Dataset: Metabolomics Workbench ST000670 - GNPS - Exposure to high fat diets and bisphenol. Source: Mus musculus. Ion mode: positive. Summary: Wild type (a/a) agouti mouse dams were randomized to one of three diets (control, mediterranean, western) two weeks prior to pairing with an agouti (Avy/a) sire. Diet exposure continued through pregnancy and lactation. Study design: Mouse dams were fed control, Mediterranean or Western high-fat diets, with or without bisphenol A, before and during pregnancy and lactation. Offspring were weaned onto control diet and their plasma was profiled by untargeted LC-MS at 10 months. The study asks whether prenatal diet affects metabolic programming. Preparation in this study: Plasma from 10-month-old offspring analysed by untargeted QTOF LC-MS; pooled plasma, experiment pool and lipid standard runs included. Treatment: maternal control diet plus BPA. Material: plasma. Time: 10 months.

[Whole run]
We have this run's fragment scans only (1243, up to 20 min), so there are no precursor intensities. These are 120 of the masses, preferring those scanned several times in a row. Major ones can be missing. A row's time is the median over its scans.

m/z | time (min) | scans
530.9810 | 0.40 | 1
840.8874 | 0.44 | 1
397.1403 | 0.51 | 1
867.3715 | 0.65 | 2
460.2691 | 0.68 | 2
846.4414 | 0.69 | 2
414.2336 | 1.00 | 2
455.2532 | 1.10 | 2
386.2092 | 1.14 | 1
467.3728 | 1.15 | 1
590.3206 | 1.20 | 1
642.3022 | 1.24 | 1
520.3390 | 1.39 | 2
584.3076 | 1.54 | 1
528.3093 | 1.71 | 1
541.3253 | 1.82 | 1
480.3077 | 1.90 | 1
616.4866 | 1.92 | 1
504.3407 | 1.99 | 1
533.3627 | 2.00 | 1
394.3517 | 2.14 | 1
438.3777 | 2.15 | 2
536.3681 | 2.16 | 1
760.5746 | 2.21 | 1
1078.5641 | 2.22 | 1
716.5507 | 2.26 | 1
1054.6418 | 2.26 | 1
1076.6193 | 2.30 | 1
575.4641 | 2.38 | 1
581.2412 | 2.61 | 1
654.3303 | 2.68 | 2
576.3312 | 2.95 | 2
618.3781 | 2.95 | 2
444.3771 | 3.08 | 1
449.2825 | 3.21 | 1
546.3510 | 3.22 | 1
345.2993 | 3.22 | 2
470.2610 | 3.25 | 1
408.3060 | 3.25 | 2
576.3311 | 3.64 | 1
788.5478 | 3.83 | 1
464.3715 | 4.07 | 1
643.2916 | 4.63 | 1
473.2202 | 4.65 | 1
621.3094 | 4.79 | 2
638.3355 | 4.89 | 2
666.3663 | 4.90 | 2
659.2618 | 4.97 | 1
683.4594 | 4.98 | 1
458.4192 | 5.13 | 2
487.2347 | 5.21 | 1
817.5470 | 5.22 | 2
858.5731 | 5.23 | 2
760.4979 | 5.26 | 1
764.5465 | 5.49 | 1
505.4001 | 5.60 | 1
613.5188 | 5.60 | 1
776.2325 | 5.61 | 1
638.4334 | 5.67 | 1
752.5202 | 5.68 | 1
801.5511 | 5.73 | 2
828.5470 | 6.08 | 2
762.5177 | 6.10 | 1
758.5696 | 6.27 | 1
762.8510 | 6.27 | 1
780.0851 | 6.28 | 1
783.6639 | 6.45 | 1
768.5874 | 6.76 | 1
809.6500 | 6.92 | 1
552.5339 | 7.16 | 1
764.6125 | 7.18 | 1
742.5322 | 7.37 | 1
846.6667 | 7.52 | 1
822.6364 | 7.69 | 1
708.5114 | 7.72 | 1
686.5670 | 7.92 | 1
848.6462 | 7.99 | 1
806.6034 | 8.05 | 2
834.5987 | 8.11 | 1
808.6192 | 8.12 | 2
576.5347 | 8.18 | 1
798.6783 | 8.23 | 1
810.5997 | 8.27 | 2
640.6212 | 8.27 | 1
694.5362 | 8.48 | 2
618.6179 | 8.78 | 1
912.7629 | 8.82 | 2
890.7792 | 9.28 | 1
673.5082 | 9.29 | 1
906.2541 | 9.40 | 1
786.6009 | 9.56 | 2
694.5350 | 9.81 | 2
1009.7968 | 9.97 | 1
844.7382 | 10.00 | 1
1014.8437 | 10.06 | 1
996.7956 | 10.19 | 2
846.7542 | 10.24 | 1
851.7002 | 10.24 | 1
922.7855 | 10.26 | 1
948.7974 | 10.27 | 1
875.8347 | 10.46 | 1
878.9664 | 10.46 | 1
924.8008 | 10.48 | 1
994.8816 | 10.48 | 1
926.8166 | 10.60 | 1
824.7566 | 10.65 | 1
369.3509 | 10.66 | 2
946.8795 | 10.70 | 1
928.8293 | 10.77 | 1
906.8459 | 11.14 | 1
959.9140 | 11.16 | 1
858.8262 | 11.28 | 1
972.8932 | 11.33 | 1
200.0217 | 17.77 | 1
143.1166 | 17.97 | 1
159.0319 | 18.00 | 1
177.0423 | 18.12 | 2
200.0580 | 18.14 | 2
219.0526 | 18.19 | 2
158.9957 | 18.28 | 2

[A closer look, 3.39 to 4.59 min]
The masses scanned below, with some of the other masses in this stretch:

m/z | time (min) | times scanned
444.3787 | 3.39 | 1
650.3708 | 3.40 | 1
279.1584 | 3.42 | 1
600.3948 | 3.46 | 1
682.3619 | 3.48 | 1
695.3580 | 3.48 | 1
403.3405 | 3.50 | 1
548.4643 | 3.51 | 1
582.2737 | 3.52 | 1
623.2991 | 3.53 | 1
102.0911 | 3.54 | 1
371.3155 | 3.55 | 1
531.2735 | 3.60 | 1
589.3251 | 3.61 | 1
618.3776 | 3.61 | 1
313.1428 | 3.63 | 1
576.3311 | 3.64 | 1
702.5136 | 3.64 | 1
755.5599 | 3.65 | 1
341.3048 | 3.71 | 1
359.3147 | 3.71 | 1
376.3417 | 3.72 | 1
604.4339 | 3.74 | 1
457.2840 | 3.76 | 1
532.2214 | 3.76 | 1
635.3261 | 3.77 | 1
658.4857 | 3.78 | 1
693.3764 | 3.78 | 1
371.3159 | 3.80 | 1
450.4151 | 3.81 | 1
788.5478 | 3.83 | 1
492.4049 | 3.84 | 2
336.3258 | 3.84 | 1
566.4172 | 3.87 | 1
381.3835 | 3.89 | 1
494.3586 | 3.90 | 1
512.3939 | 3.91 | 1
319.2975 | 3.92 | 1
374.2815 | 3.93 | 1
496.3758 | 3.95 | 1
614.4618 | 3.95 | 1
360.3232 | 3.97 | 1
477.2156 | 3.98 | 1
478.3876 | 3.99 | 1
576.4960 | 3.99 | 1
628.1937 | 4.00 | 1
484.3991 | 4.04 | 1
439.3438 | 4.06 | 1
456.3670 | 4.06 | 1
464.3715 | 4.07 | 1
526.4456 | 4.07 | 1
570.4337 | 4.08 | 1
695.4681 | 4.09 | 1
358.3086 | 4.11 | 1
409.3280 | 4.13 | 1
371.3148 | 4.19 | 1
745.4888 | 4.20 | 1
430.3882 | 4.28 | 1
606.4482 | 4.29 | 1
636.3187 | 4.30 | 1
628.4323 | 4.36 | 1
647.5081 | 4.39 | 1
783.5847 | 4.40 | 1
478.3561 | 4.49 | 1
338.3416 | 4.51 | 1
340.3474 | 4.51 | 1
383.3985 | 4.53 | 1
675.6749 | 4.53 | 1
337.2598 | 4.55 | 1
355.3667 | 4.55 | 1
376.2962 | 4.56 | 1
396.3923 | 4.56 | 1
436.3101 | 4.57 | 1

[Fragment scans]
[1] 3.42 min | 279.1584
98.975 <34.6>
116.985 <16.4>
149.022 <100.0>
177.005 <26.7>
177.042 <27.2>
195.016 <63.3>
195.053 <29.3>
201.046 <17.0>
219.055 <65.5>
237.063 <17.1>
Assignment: Ion C16H23O4+, likely [M+H]+ of C16H22O4; structure open.

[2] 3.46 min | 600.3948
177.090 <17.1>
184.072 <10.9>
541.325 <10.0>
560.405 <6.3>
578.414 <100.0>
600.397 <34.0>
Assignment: Tentative composition C30H60NNaO7P+. A better scan would help confirm this.

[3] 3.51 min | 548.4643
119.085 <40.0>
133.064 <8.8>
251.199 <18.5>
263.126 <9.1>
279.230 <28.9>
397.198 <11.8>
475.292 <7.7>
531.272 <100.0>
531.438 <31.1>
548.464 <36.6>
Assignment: Losses from the precursor: NH3 to 531.438. Low-mass fragments fit 119.085 C9H11+.

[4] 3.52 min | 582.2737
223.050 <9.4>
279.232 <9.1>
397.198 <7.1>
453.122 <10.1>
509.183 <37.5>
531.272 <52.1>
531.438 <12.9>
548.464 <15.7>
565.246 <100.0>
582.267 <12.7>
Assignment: Losses from the precursor: NH3 to 565.246. Formula candidates: C34H40F3NO2P+ 0.14.

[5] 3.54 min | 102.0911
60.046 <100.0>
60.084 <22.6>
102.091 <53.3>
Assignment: Tentative composition C5H12NO+.

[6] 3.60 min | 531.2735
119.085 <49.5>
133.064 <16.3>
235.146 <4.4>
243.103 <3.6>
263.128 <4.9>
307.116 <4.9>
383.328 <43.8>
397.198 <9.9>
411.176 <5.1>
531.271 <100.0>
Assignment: Low-mass fragments fit 119.085 C9H11+. Formula candidates: C28H44NaO6S+ 0.15.

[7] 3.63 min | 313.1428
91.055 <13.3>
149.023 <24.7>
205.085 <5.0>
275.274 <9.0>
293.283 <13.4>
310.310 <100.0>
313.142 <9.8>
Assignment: Peaks explained: 205.085 C12H13O3+, 149.023 C8H5O3+, 91.055 C7H7+. Composition C19H21O4+; not identified further. Much of the strong signal is not assigned to this ion.

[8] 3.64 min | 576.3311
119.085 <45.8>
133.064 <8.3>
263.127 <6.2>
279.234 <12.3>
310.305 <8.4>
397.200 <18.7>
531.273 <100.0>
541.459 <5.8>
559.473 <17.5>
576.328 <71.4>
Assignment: Losses from the precursor: C2H7N to 531.273. Low-mass fragments fit 119.085 C9H11+.

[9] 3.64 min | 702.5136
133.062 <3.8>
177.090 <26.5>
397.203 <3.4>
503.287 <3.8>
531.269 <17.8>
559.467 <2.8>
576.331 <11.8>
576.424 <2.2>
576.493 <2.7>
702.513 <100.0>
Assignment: [M+H]+ of C39H67N5O6; probably Soblidotin, CCC(C)C(C(CC(=O)N1CCCC1C(OC)C(C)C(=O)NCCc1ccccc1)OC)N(C)C(=O)C(NC(=O)C(C(C)C)N(C)C)C(C)C or a near isomer. A better scan would help confirm this. Confidence 0.85.
Candidates for C39H67N5O6 [M+H]+, with the chance of each:
  Soblidotin, CCC(C)C(C(CC(=O)N1CCCC1C(OC)C(C)C(=O)NCCc1ccccc1)OC)N(C)C(=O)C(NC(=O)C(C(C)C)N(C)C)C(C)C 11%
  other 89%

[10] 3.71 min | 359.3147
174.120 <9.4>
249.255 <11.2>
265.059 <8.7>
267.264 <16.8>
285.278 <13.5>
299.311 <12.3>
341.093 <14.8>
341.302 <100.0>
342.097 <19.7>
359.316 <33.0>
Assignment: Composition C21H43O4+; not identified further. A better scan would help confirm this.

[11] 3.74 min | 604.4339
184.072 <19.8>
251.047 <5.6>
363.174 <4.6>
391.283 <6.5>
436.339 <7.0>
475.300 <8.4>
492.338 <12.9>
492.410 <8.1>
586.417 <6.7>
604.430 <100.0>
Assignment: Probably PC O-24:2, C32H62NO7P, as [M+H]+. Confidence 0.87.

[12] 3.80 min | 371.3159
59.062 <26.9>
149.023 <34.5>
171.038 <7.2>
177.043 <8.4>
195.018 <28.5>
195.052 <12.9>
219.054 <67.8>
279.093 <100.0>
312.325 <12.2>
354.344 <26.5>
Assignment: Ion C22H43O4+, likely [M+H]+ of C22H42O4; structure open. Much of the strong signal is not assigned to this ion.

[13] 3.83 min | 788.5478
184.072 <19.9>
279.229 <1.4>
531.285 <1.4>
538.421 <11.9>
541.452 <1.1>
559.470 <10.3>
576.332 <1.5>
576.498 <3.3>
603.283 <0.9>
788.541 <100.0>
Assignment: Tentative composition C42H79NO10P+. A better scan would help confirm this. Confidence 0.85.

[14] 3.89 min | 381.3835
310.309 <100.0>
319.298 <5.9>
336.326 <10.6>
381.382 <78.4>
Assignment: Fragment formulas: 336.326 C22H42NO+, 310.309 C20H40NO+. Composition C24H49N2O+; not identified further. Confidence 0.97.

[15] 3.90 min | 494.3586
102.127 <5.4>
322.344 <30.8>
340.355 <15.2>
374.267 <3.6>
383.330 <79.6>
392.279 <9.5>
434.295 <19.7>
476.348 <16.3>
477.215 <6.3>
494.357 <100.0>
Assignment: Losses from the precursor: H2O to 476.348. Formula candidates: C27H48N3O5+ 0.61. The first would be C27H47N3O5 as [M+H]+. Assuming C27H48N3O5+: fragment formulas: 476.348 C27H46N3O4+, 392.279 C23H38NO4+, 374.267 C23H36NO3+, 322.344 C22H44N+, 102.127 C6H16N+. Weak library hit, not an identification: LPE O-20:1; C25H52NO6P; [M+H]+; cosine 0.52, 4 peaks.

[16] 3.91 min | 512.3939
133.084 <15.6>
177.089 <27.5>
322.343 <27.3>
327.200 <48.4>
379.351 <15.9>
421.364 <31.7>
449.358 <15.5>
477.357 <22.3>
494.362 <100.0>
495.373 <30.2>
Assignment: Losses from the precursor: H2O + NH3 to 477.357. Composition C29H54NO6+; not identified further. A better scan would help confirm this.

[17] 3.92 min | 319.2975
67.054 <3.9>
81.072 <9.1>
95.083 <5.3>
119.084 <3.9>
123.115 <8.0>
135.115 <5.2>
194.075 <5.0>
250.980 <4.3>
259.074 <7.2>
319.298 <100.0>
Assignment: Tentative composition C22H39O+.

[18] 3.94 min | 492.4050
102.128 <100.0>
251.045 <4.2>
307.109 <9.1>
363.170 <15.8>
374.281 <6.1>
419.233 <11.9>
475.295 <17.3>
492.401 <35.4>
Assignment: Low-mass fragments fit 102.128 C6H16N+. Formula candidates: C30H54NO4+ 0.10.

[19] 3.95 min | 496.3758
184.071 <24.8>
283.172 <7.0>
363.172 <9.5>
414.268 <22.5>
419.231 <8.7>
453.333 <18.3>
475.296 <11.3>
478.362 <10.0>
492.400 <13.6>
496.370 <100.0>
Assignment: Unknown.

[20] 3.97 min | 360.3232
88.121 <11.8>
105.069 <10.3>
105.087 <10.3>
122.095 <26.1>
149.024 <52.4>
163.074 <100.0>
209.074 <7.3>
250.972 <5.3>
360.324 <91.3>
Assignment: Tentative composition C24H42NO+. A better scan would help confirm this. Much of the strong signal is not assigned to this ion.

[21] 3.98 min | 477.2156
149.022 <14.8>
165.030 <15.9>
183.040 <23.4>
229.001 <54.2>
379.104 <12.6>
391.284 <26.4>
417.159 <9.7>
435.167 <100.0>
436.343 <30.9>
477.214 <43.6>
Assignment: Losses from the precursor: C3H6 to 435.167. Tentative composition C22H39O7P2+. A better scan would help confirm this. Confidence 0.68.

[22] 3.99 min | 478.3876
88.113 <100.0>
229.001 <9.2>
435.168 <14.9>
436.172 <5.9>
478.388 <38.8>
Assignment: Tentative composition C29H52NO4+. This spectrum alone may not be enough to confirm it. Confidence 0.68.

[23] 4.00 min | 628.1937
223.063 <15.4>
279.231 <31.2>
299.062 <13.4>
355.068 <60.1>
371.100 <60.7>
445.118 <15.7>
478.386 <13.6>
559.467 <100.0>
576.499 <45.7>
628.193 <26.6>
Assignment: Likely siloxane background ion. A better scan would help confirm this. Confidence 0.93.

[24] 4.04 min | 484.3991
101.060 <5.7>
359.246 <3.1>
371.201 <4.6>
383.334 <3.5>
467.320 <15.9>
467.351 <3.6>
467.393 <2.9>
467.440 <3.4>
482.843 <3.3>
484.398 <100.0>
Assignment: Low-mass fragments fit 101.060 C5H9O2+.

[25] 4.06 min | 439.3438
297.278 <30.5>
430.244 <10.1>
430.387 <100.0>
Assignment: Tentative composition C26H47O5+. A better scan would help confirm this. Much of the strong signal is not assigned to this ion.

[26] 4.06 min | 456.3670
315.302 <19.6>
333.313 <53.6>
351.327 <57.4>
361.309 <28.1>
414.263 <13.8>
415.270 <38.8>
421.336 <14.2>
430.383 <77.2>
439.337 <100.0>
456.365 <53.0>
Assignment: Composition C26H50NO5+; not identified further. A better scan would help confirm this.

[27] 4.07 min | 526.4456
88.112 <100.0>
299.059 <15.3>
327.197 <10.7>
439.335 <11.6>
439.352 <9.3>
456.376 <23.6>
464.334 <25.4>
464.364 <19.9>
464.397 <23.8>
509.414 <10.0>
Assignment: Low-mass fragments fit 88.112 C5H14N+.

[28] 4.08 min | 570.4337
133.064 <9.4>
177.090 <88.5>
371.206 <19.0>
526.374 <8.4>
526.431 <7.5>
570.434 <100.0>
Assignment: Formula candidates: C32H60NO7+ 0.24.

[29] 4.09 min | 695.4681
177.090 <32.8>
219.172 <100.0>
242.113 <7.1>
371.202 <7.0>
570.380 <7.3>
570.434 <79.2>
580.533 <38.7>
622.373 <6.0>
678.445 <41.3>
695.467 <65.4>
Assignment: Assigned product ions: 678.445 C40H60N3O6+, 177.090 C11H13O2+. Tentative composition C40H63N4O6+. Confidence 0.67.

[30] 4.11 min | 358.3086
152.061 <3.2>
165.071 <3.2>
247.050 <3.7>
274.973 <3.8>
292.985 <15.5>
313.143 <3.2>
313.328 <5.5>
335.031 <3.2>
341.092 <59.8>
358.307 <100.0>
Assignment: Tentative composition C22H41NNaO+. This ion alone may not settle the call.

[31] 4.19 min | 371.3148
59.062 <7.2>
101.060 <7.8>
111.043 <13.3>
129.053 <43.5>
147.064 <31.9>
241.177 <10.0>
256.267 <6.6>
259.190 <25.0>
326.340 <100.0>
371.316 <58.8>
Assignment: Composition C22H43O4+; not identified further. A better scan would help confirm this.

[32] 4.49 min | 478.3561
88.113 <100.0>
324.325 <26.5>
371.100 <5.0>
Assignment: Low-mass fragments fit 88.113 C5H14N+. Formula candidates: C25H52NO5S+ 0.17.

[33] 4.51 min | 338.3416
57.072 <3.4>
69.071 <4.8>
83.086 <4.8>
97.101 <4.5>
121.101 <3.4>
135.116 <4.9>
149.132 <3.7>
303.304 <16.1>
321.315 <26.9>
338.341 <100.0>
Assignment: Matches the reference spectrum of FA 22:1 amide: C22H43NO, ion [M+H]+. Double-bond position and branching are not determined.

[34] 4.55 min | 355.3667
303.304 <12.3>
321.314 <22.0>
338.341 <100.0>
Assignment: Elutes with scan 33, and together they fit one molecule, C22H43NO, as [M+H]+ there and [M+NH4]+ here. So this ion is probably C22H47N2O+.

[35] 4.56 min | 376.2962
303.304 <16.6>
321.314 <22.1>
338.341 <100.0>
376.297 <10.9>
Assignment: Appears at about the same time as scan 33, and together they fit one molecule, C22H43NO, as [M+H]+ there and [M+K]+ here. The ion is then C22H43KNO+.

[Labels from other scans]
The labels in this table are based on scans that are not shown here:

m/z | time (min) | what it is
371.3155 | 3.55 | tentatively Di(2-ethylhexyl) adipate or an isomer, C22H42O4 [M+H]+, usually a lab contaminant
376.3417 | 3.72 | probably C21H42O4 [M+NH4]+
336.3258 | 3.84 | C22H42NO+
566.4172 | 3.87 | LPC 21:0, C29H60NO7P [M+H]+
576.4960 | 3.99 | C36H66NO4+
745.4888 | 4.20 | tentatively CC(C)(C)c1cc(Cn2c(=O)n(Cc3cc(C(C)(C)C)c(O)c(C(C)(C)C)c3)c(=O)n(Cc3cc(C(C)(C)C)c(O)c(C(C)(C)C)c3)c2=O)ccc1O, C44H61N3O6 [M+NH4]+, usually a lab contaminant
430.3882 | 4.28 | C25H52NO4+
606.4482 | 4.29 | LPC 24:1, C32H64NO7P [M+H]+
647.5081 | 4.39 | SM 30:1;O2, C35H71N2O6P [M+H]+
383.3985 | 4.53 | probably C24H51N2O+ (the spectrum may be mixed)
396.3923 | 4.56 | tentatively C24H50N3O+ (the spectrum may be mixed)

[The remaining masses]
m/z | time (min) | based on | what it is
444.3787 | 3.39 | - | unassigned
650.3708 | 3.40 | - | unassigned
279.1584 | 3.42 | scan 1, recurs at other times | probably C16H22O4 [M+H]+ (perhaps background, or a peak's tail)
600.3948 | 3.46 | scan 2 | tentatively C30H60NNaO7P+
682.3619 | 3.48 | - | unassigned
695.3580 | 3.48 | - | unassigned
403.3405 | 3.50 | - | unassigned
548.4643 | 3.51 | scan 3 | unassigned
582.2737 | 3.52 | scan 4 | unassigned
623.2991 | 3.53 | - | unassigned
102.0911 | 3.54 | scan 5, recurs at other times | tentatively C5H12NO+ (perhaps background, or a peak's tail)
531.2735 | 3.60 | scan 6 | unassigned
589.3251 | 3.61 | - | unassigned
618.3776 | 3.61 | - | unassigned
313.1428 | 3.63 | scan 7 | probably C19H21O4+ (the spectrum may be mixed)
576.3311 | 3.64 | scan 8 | unassigned
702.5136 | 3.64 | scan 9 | likely Soblidotin or an isomer, C39H67N5O6 [M+H]+
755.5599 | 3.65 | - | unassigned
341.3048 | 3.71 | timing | probably [M+H-H2O]+ of the molecule that gives 376.3417 (C21H42O4)
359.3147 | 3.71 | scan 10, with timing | probably [M+H]+ of the molecule that gives 376.3417 (C21H42O4)
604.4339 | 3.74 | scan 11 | likely PC O-24:2, C32H62NO7P [M+H]+
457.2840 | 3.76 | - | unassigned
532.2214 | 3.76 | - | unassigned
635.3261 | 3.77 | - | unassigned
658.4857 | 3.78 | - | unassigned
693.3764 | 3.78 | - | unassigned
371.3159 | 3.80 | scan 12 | probably C22H42O4 [M+H]+ (the spectrum may be mixed)
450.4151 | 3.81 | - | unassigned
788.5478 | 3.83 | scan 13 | tentatively C42H79NO10P+
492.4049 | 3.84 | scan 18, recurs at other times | unassigned (perhaps background, or a peak's tail)
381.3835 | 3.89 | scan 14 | C24H49N2O+
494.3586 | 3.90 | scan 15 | unassigned
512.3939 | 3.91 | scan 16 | probably C29H54NO6+
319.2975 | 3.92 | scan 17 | tentatively C22H39O+
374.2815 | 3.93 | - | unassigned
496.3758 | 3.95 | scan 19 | unassigned
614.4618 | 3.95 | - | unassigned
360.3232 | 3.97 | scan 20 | tentatively C24H42NO+ (the spectrum may be mixed)
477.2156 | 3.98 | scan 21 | tentatively C22H39O7P2+
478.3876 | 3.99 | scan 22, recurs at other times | tentatively C29H52NO4+ (perhaps background, or a peak's tail)
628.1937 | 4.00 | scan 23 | probably a siloxane background ion
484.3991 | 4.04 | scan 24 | unassigned
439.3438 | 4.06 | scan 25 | tentatively C26H47O5+ (the spectrum may be mixed)
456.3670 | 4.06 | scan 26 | probably C26H50NO5+
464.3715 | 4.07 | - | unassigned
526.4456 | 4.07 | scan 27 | unassigned
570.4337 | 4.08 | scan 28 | unassigned
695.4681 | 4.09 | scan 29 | tentatively C40H63N4O6+
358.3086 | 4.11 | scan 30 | tentatively C22H41NNaO+
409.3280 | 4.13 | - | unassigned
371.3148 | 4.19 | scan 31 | probably C22H43O4+
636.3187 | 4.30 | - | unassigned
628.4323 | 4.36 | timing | probably [M+Na]+ of the molecule that gives 606.4482 (LPC 24:1)
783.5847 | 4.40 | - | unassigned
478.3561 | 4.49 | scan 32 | unassigned
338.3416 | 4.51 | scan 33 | putatively FA 22:1 amide, C22H43NO [M+H]+, usually a lab contaminant
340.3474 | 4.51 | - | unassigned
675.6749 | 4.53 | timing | probably [2M+H]+ of the molecule that gives 338.3416 (putatively FA 22:1 amide), usually a lab contaminant
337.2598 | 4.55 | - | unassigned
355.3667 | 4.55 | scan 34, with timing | probably [M+NH4]+ of the molecule that gives 338.3416 (putatively FA 22:1 amide), usually a lab contaminant
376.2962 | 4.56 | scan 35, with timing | probably [M+K]+ of the molecule that gives 338.3416 (putatively FA 22:1 amide), usually a lab contaminant
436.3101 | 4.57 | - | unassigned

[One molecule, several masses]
- At 3.72 min, 3 masses probably come from one molecule, C21H42O4: 376.3417 [M+NH4]+, 359.3147 [M+H]+ and 341.3048 [M+H-H2O]+.
- At 4.29 min, 2 masses probably come from one molecule, LPC 24:1 (C32H64NO7P): 606.4482 [M+H]+ and 628.4323 [M+Na]+.
- At 4.51 min, 4 masses probably come from one molecule, putatively FA 22:1 amide (C22H43NO), usually a lab contaminant: 338.3416 [M+H]+, 355.3667 [M+NH4]+, 376.2962 [M+K]+ and 675.6749 [2M+H]+.